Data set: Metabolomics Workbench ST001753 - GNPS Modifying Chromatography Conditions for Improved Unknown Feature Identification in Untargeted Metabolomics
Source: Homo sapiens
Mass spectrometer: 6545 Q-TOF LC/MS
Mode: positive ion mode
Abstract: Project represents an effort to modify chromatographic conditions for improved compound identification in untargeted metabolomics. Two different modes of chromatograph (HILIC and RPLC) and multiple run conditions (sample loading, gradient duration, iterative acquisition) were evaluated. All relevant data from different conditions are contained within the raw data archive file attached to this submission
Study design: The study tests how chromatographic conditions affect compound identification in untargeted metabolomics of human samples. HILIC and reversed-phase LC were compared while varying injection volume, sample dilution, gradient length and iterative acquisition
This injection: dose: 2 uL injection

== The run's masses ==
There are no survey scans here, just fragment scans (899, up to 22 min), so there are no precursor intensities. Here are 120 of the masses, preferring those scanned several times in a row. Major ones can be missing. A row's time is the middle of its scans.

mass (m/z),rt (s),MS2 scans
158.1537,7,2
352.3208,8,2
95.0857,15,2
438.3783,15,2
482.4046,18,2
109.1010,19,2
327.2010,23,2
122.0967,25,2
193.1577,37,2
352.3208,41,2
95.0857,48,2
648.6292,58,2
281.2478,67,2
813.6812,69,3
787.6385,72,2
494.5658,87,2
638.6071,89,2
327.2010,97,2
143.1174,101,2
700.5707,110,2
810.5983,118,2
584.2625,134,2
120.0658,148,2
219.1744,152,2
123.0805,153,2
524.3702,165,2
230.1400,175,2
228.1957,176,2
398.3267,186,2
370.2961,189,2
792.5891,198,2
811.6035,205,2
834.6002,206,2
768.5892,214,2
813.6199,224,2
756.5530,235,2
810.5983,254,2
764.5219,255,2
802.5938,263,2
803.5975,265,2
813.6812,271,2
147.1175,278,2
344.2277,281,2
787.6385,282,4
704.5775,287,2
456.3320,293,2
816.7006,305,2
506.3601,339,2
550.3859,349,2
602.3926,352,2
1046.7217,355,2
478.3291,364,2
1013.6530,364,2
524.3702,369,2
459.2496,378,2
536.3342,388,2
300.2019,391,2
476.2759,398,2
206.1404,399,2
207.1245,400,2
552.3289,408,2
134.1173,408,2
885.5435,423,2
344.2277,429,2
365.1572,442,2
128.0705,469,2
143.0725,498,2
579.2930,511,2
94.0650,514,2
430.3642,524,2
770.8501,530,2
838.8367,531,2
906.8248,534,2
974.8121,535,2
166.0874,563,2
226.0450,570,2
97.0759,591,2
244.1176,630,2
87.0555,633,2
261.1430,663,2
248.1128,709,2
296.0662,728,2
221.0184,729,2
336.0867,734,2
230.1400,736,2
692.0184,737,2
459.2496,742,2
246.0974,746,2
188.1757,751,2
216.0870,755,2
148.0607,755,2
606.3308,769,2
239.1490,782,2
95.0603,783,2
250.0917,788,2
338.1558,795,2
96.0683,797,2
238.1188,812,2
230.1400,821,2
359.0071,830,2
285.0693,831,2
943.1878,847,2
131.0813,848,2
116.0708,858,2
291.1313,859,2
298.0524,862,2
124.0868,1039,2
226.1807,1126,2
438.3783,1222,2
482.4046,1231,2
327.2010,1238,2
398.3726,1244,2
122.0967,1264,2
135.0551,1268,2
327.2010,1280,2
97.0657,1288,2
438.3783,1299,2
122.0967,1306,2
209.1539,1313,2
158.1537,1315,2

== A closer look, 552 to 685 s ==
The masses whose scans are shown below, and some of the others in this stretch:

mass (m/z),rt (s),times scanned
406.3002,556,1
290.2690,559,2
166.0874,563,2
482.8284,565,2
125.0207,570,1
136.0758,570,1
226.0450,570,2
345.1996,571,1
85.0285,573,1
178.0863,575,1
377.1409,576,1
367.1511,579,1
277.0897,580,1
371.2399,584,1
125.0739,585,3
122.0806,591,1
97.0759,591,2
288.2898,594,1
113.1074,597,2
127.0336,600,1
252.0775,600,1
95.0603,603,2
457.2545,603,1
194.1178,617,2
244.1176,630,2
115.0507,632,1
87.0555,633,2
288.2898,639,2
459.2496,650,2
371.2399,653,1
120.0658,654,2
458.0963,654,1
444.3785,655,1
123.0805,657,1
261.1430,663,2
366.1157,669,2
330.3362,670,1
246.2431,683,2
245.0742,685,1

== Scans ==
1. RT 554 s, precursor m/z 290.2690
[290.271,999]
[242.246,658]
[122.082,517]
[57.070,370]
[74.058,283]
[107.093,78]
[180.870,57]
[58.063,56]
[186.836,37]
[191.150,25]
Small ions: 122.082 C4H12NO3+, 57.070 C4H9+.

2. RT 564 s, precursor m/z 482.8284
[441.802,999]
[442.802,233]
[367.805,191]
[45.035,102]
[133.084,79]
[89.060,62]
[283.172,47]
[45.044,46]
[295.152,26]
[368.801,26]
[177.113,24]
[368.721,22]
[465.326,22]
Likely inorganic or metal-containing ion. Confidence 0.80.

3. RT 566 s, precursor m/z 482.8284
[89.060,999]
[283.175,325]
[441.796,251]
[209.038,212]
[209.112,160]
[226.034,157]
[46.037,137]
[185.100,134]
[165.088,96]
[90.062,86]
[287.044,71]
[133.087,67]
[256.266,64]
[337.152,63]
Likely inorganic or metal-containing ion. This scan alone may not settle the call. Confidence 0.78.

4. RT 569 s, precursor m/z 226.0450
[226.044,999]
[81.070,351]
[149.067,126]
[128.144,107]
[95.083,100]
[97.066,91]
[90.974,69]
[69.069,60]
No annotation.

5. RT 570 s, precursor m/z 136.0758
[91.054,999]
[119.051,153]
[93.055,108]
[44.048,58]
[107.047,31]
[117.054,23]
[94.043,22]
Ion formula C8H10NO+; adduct and structure open. May be an in-source fragment. Confidence 0.96.

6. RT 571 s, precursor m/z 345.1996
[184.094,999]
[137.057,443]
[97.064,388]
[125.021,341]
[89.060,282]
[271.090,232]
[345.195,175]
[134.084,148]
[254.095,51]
[2M+Na]+ of C7H15NO3; best candidate, uncertain: Carnitine, C[N+](C)(C)CC(O)CC(=O)O. Another ion of the same compound would help confirm this. Confidence 0.59.

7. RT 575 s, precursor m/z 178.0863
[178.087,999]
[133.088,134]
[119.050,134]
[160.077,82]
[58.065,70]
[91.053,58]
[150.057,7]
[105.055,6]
C10H12NO2+; most likely C10H11NO2 as [M+H]+. No structure assigned. Confidence 0.93.

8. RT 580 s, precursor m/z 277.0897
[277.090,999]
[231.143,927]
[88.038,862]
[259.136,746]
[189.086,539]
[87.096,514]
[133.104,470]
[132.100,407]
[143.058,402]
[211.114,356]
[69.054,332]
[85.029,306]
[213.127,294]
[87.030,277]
Small ions: 85.029 C4H5O2+.

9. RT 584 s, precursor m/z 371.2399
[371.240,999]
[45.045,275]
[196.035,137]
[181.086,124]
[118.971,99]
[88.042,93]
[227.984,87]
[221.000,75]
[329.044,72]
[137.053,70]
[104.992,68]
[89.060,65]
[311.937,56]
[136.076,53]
Small ions: 136.076 C8H10NO+, 89.060 C4H9O2+.

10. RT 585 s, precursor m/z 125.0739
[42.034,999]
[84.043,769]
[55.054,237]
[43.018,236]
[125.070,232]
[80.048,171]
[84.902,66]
No confident match or formula.

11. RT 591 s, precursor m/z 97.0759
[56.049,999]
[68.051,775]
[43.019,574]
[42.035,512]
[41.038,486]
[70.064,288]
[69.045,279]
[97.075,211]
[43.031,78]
Ion formula C5H9N2+; adduct and structure open. Confidence 1.00.

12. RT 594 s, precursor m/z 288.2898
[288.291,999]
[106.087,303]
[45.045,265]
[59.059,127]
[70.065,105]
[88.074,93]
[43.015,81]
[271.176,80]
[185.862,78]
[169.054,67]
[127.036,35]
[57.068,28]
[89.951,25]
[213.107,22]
Ion formula C17H38NO2+; adduct and structure open.

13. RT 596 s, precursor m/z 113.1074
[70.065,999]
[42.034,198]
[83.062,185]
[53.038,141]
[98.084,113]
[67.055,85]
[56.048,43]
Ion formula C6H13N2+; adduct and structure open. Confidence 1.00.

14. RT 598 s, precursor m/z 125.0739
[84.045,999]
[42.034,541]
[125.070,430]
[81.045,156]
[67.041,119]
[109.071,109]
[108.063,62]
Unknown.

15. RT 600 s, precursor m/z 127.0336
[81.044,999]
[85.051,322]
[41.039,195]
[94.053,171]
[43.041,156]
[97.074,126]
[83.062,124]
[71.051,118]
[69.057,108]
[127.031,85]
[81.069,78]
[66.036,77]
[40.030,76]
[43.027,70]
Small ions: 81.044 C4H5N2+, 41.039 C3H5+.

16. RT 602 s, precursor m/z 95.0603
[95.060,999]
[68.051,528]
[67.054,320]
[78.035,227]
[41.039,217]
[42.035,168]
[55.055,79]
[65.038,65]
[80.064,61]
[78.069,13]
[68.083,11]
C5H7N2+; most likely C5H6N2 as [M+H]+. No structure assigned.

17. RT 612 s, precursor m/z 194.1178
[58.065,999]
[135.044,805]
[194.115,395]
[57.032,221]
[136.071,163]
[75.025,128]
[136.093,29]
C11H16NO2+; most likely C11H15NO2 as [M+H]+. No structure assigned. Confidence 0.91.
Possible structures for C11H15NO2 [M+H]+ (probability): 1,3-Benzodioxolylbutanamine, CCC(N)Cc1ccc2c(c1)OCO2, p=0.20; not listed, p=0.80

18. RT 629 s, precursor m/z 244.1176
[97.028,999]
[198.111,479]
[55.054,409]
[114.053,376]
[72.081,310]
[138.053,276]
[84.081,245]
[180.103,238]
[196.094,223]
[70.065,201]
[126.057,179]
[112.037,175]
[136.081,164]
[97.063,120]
Ion formula C11H18NO5+; adduct and structure open. Confidence 0.92.

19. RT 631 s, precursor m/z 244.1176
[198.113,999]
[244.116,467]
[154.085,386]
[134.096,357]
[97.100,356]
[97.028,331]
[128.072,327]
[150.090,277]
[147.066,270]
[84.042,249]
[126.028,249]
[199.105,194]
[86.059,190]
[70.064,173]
C11H18NO5+; most likely C11H17NO5 as [M+H]+. No structure assigned. Confidence 0.78.

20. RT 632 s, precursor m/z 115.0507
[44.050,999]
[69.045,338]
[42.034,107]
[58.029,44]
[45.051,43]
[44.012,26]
Mass differences fit CH2O2 to 69.045. Small ions: 69.045 C3H5N2+, 44.050 C2H6N+, 42.034 C2H4N+.

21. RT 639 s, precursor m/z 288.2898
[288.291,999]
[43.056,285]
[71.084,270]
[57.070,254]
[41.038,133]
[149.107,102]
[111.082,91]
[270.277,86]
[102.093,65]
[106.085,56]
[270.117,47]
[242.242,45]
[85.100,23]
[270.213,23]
Ion formula C17H38NO2+; adduct and structure open.

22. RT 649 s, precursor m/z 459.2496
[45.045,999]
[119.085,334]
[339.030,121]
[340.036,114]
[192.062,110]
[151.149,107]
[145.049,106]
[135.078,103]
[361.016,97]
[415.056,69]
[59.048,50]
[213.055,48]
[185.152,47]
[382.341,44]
Small ions: 151.149 C11H19+, 119.085 C9H11+.

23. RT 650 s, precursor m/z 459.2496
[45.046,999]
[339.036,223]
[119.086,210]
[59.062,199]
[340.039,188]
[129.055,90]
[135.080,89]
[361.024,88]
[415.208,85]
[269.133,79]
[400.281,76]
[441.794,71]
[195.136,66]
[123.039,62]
Small ions: 135.080 C9H11O+, 129.055 C6H9O3+, 119.086 C9H11+.

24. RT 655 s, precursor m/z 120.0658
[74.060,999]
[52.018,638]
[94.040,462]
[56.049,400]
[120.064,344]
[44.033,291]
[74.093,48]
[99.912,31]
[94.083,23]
Fragments: 74.060 C3H8NO+, 56.049 C3H6N+, 52.018 C3H2N+. C4H10NO3+; most likely C4H9NO3 as [M+H]+. No structure assigned. Confidence 0.96.
Possible structures for C4H9NO3 [M+H]+ (probability): Homoserine, NC(CCO)C(=O)O, p=0.15; threonine, CC(O)C(N)C(=O)O, p=0.04; not listed, p=0.81

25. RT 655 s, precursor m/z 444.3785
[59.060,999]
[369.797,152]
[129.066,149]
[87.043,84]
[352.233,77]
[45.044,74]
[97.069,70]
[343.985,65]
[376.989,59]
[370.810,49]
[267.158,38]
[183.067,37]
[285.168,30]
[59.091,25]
Ranked ion formulas (unconfirmed): C24H50N3O4+, score 0.10. Small ions: 129.066 C5H9N2O2+, 59.060 C2H7N2+.

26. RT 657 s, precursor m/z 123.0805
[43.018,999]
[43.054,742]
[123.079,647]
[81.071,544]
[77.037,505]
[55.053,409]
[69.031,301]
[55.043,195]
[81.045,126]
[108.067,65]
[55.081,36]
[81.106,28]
Mass differences fit C2H2O to 81.071. Small ions: 81.045 C4H5N2+, 43.054 C3H7+, 43.018 C2H3O+.

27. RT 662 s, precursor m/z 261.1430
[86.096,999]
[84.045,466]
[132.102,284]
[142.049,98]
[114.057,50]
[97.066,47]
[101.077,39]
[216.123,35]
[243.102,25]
Peaks explained: 132.102 C6H14NO2+, 86.096 C5H12N+, 84.045 C4H6NO+. Tentatively gamma-Glutamylleucine, CC(C)CC(NC(=O)CCC(N)C(=O)O)C(=O)O or a related isomer (C11H20N2O5, [M+H]+). Confidence 0.55.

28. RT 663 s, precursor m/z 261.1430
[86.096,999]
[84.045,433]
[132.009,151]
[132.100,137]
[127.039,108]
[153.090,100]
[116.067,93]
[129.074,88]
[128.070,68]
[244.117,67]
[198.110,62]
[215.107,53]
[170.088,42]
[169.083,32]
Mass differences fit C5H7NO3 to 132.100. Small ions: 127.039 C6H7O3+.

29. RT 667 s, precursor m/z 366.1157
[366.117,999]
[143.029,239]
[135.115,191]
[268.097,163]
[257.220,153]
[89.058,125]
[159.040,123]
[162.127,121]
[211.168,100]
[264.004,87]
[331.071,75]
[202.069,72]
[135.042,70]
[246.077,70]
Ion formula C15H21NNaO8+; adduct and structure open. Another ion of the same compound would help confirm this.

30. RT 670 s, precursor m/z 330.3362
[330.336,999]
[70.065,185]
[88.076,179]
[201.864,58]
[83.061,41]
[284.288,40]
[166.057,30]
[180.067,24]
Peaks explained: 88.076 C4H10NO+, 70.065 C4H8N+. Ion formula C20H44NO2+; adduct and structure open. Confidence 0.96.
Possible structures for C20H43NO2 [M+H]+ (probability): 2-[hexadecyl(2-hydroxyethyl)amino]ethanol, CCCCCCCCCCCCCCCCN(CCO)CCO, p=0.27; not listed, p=0.73

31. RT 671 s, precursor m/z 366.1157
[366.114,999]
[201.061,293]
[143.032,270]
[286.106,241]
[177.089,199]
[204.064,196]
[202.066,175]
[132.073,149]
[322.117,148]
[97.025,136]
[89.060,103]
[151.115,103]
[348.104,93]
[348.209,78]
Best ion formula, uncertain: C15H21NNaO8+. Another ion of the same compound would help confirm this.

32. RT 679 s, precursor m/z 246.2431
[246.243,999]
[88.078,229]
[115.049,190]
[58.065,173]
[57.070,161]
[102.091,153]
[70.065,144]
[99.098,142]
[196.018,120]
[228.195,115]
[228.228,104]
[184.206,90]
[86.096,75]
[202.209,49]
Fragments: 184.206 C12H26N+, 102.091 C5H12NO+, 86.096 C5H12N+, 70.065 C4H8N+, 58.065 C3H8N+, 57.070 C4H9+. C14H32NO2+; most likely C14H31NO2 as [M+H]+. No structure assigned.

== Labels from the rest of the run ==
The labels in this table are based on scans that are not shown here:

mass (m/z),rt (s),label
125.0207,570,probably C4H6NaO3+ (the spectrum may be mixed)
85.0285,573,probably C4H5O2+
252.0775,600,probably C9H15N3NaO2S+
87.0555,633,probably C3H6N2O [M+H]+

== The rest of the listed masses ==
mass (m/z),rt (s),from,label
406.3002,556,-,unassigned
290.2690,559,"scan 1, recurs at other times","unassigned (perhaps background, or a peak's tail)"
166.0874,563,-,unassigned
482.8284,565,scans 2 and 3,probably an inorganic or metal-containing ion
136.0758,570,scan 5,probably C8H10NO+
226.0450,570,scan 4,unassigned
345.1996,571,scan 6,"tentatively Carnitine, C7H15NO3 [2M+Na]+"
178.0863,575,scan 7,probably C10H11NO2 [M+H]+
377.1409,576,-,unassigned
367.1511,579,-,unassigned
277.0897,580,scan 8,unassigned
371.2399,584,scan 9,unassigned
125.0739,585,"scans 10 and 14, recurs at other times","unassigned (perhaps background, or a peak's tail)"
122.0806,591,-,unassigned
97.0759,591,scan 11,C5H9N2+
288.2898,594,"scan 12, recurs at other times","probably C17H38NO2+ (perhaps background, or a peak's tail)"
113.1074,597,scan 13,C6H13N2+
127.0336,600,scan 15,unassigned
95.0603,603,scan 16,probably C5H6N2 [M+H]+
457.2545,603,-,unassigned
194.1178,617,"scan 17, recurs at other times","probably C11H15NO2 [M+H]+ (perhaps background, or a peak's tail)"
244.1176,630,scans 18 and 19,probably C11H17NO5 [M+H]+
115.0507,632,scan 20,unassigned
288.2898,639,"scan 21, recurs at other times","probably C17H38NO2+ (perhaps background, or a peak's tail)"
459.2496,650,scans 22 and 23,unassigned
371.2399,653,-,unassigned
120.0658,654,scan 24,probably C4H9NO3 [M+H]+
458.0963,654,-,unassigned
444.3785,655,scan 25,unassigned
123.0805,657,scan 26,unassigned
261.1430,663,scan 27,"tentatively gamma-Glutamylleucine or an isomer, C11H20N2O5 [M+H]+"
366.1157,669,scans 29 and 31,probably C15H21NNaO8+
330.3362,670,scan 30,C20H44NO2+
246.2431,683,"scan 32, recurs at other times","probably C14H31NO2 [M+H]+ (perhaps background, or a peak's tail)"
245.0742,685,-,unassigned